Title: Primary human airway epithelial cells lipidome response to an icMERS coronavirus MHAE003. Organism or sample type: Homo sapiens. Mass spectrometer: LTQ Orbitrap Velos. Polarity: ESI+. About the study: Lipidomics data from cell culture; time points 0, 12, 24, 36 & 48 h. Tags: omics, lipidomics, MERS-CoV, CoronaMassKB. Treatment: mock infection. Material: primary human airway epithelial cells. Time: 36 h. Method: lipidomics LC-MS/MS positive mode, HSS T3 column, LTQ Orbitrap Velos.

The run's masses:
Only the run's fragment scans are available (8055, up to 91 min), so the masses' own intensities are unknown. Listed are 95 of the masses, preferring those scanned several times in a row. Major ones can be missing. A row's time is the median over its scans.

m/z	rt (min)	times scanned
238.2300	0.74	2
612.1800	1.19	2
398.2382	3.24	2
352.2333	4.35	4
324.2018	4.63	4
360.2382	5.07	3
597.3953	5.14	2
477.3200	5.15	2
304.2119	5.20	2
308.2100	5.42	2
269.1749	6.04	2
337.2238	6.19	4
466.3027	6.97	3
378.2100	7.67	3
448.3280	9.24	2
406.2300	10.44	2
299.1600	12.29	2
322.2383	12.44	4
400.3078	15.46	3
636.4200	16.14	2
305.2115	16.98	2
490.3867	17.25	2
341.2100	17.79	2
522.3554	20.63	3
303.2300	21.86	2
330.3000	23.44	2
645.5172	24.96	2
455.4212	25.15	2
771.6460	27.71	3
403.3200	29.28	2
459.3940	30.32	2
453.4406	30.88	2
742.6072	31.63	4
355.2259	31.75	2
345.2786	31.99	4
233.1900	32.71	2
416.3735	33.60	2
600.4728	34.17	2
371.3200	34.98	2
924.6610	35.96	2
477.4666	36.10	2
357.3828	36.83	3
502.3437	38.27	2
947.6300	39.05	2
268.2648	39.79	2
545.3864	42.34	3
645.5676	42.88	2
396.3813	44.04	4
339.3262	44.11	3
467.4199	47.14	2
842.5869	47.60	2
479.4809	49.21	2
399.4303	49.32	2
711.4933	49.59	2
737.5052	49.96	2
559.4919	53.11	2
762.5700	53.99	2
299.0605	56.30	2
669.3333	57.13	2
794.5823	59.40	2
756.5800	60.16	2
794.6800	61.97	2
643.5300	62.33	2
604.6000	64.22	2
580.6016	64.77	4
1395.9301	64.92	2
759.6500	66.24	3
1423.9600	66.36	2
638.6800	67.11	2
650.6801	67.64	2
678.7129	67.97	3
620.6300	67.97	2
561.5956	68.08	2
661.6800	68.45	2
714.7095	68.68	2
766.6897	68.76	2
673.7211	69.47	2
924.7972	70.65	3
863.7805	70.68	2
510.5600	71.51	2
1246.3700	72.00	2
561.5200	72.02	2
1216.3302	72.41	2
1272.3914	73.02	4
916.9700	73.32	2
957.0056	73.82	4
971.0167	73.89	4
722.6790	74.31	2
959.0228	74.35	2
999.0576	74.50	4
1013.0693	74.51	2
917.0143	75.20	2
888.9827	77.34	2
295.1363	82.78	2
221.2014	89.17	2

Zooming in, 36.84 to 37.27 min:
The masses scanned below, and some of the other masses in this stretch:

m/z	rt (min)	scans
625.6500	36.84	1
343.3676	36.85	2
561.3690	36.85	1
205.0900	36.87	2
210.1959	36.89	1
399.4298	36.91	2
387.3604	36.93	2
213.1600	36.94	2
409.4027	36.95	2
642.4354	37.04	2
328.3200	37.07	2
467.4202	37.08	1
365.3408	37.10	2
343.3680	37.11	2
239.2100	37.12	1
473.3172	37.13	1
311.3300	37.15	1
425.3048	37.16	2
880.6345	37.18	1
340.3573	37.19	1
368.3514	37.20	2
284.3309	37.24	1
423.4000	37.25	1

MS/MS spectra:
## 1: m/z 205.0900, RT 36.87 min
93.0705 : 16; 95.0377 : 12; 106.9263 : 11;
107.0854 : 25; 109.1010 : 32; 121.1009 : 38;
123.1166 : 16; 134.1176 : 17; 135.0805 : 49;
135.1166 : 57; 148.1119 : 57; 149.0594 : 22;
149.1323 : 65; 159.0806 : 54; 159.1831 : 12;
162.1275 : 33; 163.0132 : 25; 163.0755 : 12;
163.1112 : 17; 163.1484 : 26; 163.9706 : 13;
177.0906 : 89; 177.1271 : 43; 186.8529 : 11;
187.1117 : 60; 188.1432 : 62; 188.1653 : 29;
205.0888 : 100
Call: By mass alone: 123.1166 C9H15+, 109.1010 C8H13+. No confident formula. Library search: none.

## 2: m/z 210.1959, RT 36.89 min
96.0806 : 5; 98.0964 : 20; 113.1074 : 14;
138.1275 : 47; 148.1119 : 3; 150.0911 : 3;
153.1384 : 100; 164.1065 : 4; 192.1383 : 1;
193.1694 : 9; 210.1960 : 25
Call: Likely formula C12H23N3 ([M+H]+, ion C12H24N3+). Estimated probability 0.85.
Peaks: 96.0806 = C6H10N+; 98.0964 = C6H12N+; 113.1074 = C6H13N2+ (C6H11N lost); 138.1275 = C9H16N+ (C3H8N2 lost); 153.1384 = C9H17N2+ (C3H7N lost); 193.1694 = C12H21N2+ (NH3 lost); 210.1960 = C12H24N3+ precursor

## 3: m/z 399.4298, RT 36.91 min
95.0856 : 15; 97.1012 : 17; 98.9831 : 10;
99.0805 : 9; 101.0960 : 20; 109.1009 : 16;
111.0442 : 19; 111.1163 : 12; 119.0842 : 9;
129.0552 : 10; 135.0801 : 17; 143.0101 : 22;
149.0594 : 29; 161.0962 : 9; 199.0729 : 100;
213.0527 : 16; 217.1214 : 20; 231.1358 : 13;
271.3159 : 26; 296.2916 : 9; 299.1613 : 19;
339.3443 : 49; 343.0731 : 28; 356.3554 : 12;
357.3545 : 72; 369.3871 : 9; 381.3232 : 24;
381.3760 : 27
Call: By mass alone: 129.0552 C6H9O3+, 111.1163 C8H15+, 109.1009 C8H13+, 97.1012 C7H13+, 95.0856 C7H11+. No confident formula. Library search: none.

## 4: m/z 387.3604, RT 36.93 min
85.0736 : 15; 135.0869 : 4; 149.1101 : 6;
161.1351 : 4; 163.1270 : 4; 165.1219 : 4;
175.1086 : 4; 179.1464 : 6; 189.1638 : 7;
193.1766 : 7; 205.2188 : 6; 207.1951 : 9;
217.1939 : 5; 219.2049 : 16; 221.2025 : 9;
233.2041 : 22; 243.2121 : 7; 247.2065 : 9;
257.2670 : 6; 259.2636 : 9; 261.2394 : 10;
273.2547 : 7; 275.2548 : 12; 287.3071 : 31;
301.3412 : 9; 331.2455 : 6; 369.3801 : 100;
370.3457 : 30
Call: Composition C27H47O+; not identified further. A better scan would help confirm this. Much of the strong signal is not assigned to this ion.

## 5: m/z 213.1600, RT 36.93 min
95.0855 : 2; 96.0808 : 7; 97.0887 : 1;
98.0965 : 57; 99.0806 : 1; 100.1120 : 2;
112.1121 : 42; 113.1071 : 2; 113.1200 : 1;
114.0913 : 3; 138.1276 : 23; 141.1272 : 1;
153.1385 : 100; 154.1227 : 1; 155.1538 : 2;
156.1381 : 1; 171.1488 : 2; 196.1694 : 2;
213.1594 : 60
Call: Likely formula C11H20N2O2 ([M+H]+, ion C11H21N2O2+). Estimated probability 0.90.
Peaks: 96.0808 = C6H10N+; 98.0965 = C6H12N+; 112.1121 = C7H14N+; 138.1276 = C9H16N+ (C2H5NO2 lost); 153.1385 = C9H17N2+ (C2H4O2 lost); 213.1594 = C11H21N2O2+ precursor

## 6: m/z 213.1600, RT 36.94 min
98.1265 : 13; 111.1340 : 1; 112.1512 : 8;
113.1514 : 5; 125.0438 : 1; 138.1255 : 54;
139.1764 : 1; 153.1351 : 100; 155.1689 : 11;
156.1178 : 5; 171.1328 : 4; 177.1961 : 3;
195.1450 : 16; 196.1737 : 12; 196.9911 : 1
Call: Composition C11H21N2O2+; not identified further. A better scan would help confirm this. Much of the strong signal is not assigned to this ion.

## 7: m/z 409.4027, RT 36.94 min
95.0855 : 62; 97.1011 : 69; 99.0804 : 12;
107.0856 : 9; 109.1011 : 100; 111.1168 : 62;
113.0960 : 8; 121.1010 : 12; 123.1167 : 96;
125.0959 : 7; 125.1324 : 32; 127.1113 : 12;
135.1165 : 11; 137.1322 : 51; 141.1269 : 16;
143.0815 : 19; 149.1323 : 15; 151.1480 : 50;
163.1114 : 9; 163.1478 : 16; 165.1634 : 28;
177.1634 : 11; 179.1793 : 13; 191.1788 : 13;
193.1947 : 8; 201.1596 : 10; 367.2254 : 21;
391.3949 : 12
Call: Likely formula C27H52O2 ([M+H]+, ion C27H53O2+). Estimated probability 0.94.
Peaks: 95.0855 = C7H11+; 97.1011 = C7H13+; 99.0804 = C6H11O+; 107.0856 = C8H11+; 109.1011 = C8H13+; 111.1168 = C8H15+; 113.0960 = C7H13O+; 121.1010 = C9H13+; 123.1167 = C9H15+; 125.0959 = C8H13O+; 125.1324 = C9H17+; 127.1113 = C8H15O+; 135.1165 = C10H15+; 137.1322 = C10H17+; 141.1269 = C9H17O+; 149.1323 = C11H17+; 151.1480 = C11H19+; 163.1478 = C12H19+; 165.1634 = C12H21+; 177.1634 = C13H21+; 179.1793 = C13H23+; 191.1788 = C14H23+; 193.1947 = C14H25+; 391.3949 = C27H51O+ (H2O lost)

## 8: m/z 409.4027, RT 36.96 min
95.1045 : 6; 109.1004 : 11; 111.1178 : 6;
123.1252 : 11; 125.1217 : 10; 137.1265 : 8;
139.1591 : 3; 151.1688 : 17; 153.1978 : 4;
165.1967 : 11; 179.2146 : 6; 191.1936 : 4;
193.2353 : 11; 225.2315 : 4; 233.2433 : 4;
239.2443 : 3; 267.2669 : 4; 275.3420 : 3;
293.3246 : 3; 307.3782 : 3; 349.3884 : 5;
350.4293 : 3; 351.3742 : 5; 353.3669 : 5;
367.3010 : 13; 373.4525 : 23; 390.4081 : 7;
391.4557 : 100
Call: Composition C27H53O2+; not identified further. A better scan would help confirm this. Much of the strong signal is not assigned to this ion.

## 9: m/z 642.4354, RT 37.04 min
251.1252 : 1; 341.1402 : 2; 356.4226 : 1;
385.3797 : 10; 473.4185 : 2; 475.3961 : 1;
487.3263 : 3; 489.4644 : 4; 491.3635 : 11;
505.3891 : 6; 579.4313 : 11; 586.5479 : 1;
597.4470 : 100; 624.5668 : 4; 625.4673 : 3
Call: Composition C38H60NO7+; not identified further. A better scan would help confirm this. Much of the strong signal is not assigned to this ion.

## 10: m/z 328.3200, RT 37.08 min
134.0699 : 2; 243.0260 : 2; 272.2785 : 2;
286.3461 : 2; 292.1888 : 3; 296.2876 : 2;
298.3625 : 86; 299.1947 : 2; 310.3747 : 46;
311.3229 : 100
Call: Ion formula probably C20H42NO2+.

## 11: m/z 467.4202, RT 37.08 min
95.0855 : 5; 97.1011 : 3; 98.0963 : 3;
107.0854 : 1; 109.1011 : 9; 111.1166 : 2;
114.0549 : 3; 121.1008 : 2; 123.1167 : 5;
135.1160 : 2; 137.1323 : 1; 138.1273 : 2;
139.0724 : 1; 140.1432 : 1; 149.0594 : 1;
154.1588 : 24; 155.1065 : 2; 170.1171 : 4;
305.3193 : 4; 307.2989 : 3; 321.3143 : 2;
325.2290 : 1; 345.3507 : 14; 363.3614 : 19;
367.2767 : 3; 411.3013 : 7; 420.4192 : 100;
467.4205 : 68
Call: Formula candidates: C28H55N2O3+, score 0.62. Top candidate: [M+H]+ of C28H54N2O3. Assuming C28H55N2O3+: assigned ions: 363.3614 C25H47O+, 345.3507 C25H45+, 154.1588 C10H20N+, 123.1167 C9H15+, 109.1011 C8H13+, 95.0855 C7H11+. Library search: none.

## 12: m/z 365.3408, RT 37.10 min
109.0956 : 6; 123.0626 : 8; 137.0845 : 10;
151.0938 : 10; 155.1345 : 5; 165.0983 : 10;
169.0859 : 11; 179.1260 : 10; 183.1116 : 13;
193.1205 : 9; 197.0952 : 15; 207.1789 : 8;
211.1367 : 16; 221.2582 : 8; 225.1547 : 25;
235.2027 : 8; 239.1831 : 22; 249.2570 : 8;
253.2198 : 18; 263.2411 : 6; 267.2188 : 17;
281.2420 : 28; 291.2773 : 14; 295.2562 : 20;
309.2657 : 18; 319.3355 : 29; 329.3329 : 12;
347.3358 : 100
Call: Ion formula probably C24H45O2+. Much of the strong signal is not assigned to this ion.

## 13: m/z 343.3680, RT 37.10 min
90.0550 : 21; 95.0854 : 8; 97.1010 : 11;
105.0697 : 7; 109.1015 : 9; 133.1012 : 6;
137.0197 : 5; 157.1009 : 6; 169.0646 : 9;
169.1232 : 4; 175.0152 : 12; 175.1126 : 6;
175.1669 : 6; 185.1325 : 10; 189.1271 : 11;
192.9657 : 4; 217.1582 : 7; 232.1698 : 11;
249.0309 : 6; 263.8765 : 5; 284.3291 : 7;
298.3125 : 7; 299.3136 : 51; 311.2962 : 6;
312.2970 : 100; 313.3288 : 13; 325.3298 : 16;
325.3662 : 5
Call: By mass alone: 133.1012 C10H13+, 109.1015 C8H13+, 105.0697 C8H9+, 97.1010 C7H13+, 95.0854 C7H11+, 90.0550 C3H8NO2+. No confident formula. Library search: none.

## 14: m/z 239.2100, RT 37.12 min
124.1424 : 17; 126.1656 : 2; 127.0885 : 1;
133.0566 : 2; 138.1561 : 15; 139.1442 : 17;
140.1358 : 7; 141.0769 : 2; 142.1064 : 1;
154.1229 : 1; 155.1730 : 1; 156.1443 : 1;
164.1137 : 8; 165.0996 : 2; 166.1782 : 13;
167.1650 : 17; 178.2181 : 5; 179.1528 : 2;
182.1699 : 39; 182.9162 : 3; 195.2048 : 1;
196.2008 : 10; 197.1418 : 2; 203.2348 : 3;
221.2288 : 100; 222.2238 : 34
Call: Ion formula probably C14H27N2O+. A better scan would help confirm this. Much of the strong signal is not assigned to this ion.

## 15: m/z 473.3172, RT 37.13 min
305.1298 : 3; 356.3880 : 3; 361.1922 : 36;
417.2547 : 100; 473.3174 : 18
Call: Likely formula C29H45O3P ([M+H]+, ion C29H46O3P+). Estimated probability 0.70. Class: Benzene and substituted derivatives.
Peaks: 361.1922 = C21H30O3P+; 417.2547 = C25H38O3P+ (C4H8 lost); 473.3174 = C29H46O3P+ precursor

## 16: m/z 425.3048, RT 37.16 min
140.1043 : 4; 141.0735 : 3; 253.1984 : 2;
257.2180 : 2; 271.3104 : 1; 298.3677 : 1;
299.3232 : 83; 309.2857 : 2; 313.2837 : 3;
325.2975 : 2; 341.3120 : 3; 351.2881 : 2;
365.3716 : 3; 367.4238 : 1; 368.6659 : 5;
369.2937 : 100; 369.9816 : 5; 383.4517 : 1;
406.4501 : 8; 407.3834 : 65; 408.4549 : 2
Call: Composition C28H41O3+; not identified further. A better scan would help confirm this. Much of the strong signal is not assigned to this ion.

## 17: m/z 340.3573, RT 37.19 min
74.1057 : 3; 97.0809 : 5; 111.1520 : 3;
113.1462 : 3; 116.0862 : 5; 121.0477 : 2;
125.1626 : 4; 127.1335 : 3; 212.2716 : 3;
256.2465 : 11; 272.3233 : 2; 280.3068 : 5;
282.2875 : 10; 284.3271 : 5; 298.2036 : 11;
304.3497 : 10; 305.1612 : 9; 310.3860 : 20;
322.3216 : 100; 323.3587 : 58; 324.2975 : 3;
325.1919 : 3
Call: Ion formula probably C22H46NO+. A better scan would help confirm this.

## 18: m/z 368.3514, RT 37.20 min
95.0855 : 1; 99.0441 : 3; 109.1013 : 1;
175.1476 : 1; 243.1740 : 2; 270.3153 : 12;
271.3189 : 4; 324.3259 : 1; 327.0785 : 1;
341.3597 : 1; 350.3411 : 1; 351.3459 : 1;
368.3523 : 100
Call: Likely formula C23H45NO2 ([M+H]+, ion C23H46NO2+). Estimated probability 0.87.
Peaks: 95.0855 = C7H11+; 99.0441 = C5H7O2+; 109.1013 = C8H13+; 175.1476 = C13H19+; 270.3153 = C18H40N+ (C5H6O2 lost); 324.3259 = C21H42NO+ (C2H4O lost); 350.3411 = C23H44NO+ (H2O lost); 368.3523 = C23H46NO2+ precursor
Candidates for C23H45NO2 [M+H]+, with the chance of each: 16% CCCCCCCCCCCCCCCCCCNC(=O)CCC(C)=O (in silico); 84% other

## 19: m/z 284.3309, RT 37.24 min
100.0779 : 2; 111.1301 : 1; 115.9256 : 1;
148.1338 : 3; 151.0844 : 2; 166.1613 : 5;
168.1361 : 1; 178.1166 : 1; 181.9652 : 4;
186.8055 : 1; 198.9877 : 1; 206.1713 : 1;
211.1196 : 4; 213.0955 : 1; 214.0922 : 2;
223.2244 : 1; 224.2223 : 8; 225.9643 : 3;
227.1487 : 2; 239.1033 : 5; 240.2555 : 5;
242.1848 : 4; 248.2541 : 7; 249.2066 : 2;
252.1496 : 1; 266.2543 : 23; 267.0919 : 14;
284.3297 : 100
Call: Ion formula probably C19H42N+.

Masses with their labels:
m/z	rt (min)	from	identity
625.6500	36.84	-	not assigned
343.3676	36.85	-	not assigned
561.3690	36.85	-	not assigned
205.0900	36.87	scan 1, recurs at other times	not assigned (perhaps background, or a peak's tail)
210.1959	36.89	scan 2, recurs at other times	probably C12H23N3 [M+H]+ (perhaps background, or a peak's tail)
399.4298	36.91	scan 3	not assigned
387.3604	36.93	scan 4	probably C27H47O+ (the spectrum may be mixed)
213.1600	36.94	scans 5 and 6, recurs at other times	probably C11H20N2O2 [M+H]+ (perhaps background, or a peak's tail)
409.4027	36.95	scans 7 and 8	probably C27H52O2 [M+H]+
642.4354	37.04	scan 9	probably C38H60NO7+ (the spectrum may be mixed)
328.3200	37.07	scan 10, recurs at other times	tentatively C20H42NO2+ (perhaps background, or a peak's tail)
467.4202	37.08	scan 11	not assigned
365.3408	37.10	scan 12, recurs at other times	tentatively C24H45O2+ (the spectrum may be mixed) (perhaps background, or a peak's tail)
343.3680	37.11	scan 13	not assigned
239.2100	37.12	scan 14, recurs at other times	tentatively C14H27N2O+ (the spectrum may be mixed) (perhaps background, or a peak's tail)
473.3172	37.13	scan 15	probably C29H45O3P [M+H]+
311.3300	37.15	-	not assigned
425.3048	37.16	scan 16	probably C28H41O3+ (the spectrum may be mixed)
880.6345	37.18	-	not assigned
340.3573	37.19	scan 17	tentatively C22H46NO+
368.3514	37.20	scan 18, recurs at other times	probably C23H45NO2 [M+H]+ (perhaps background, or a peak's tail)
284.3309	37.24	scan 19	tentatively C19H42N+
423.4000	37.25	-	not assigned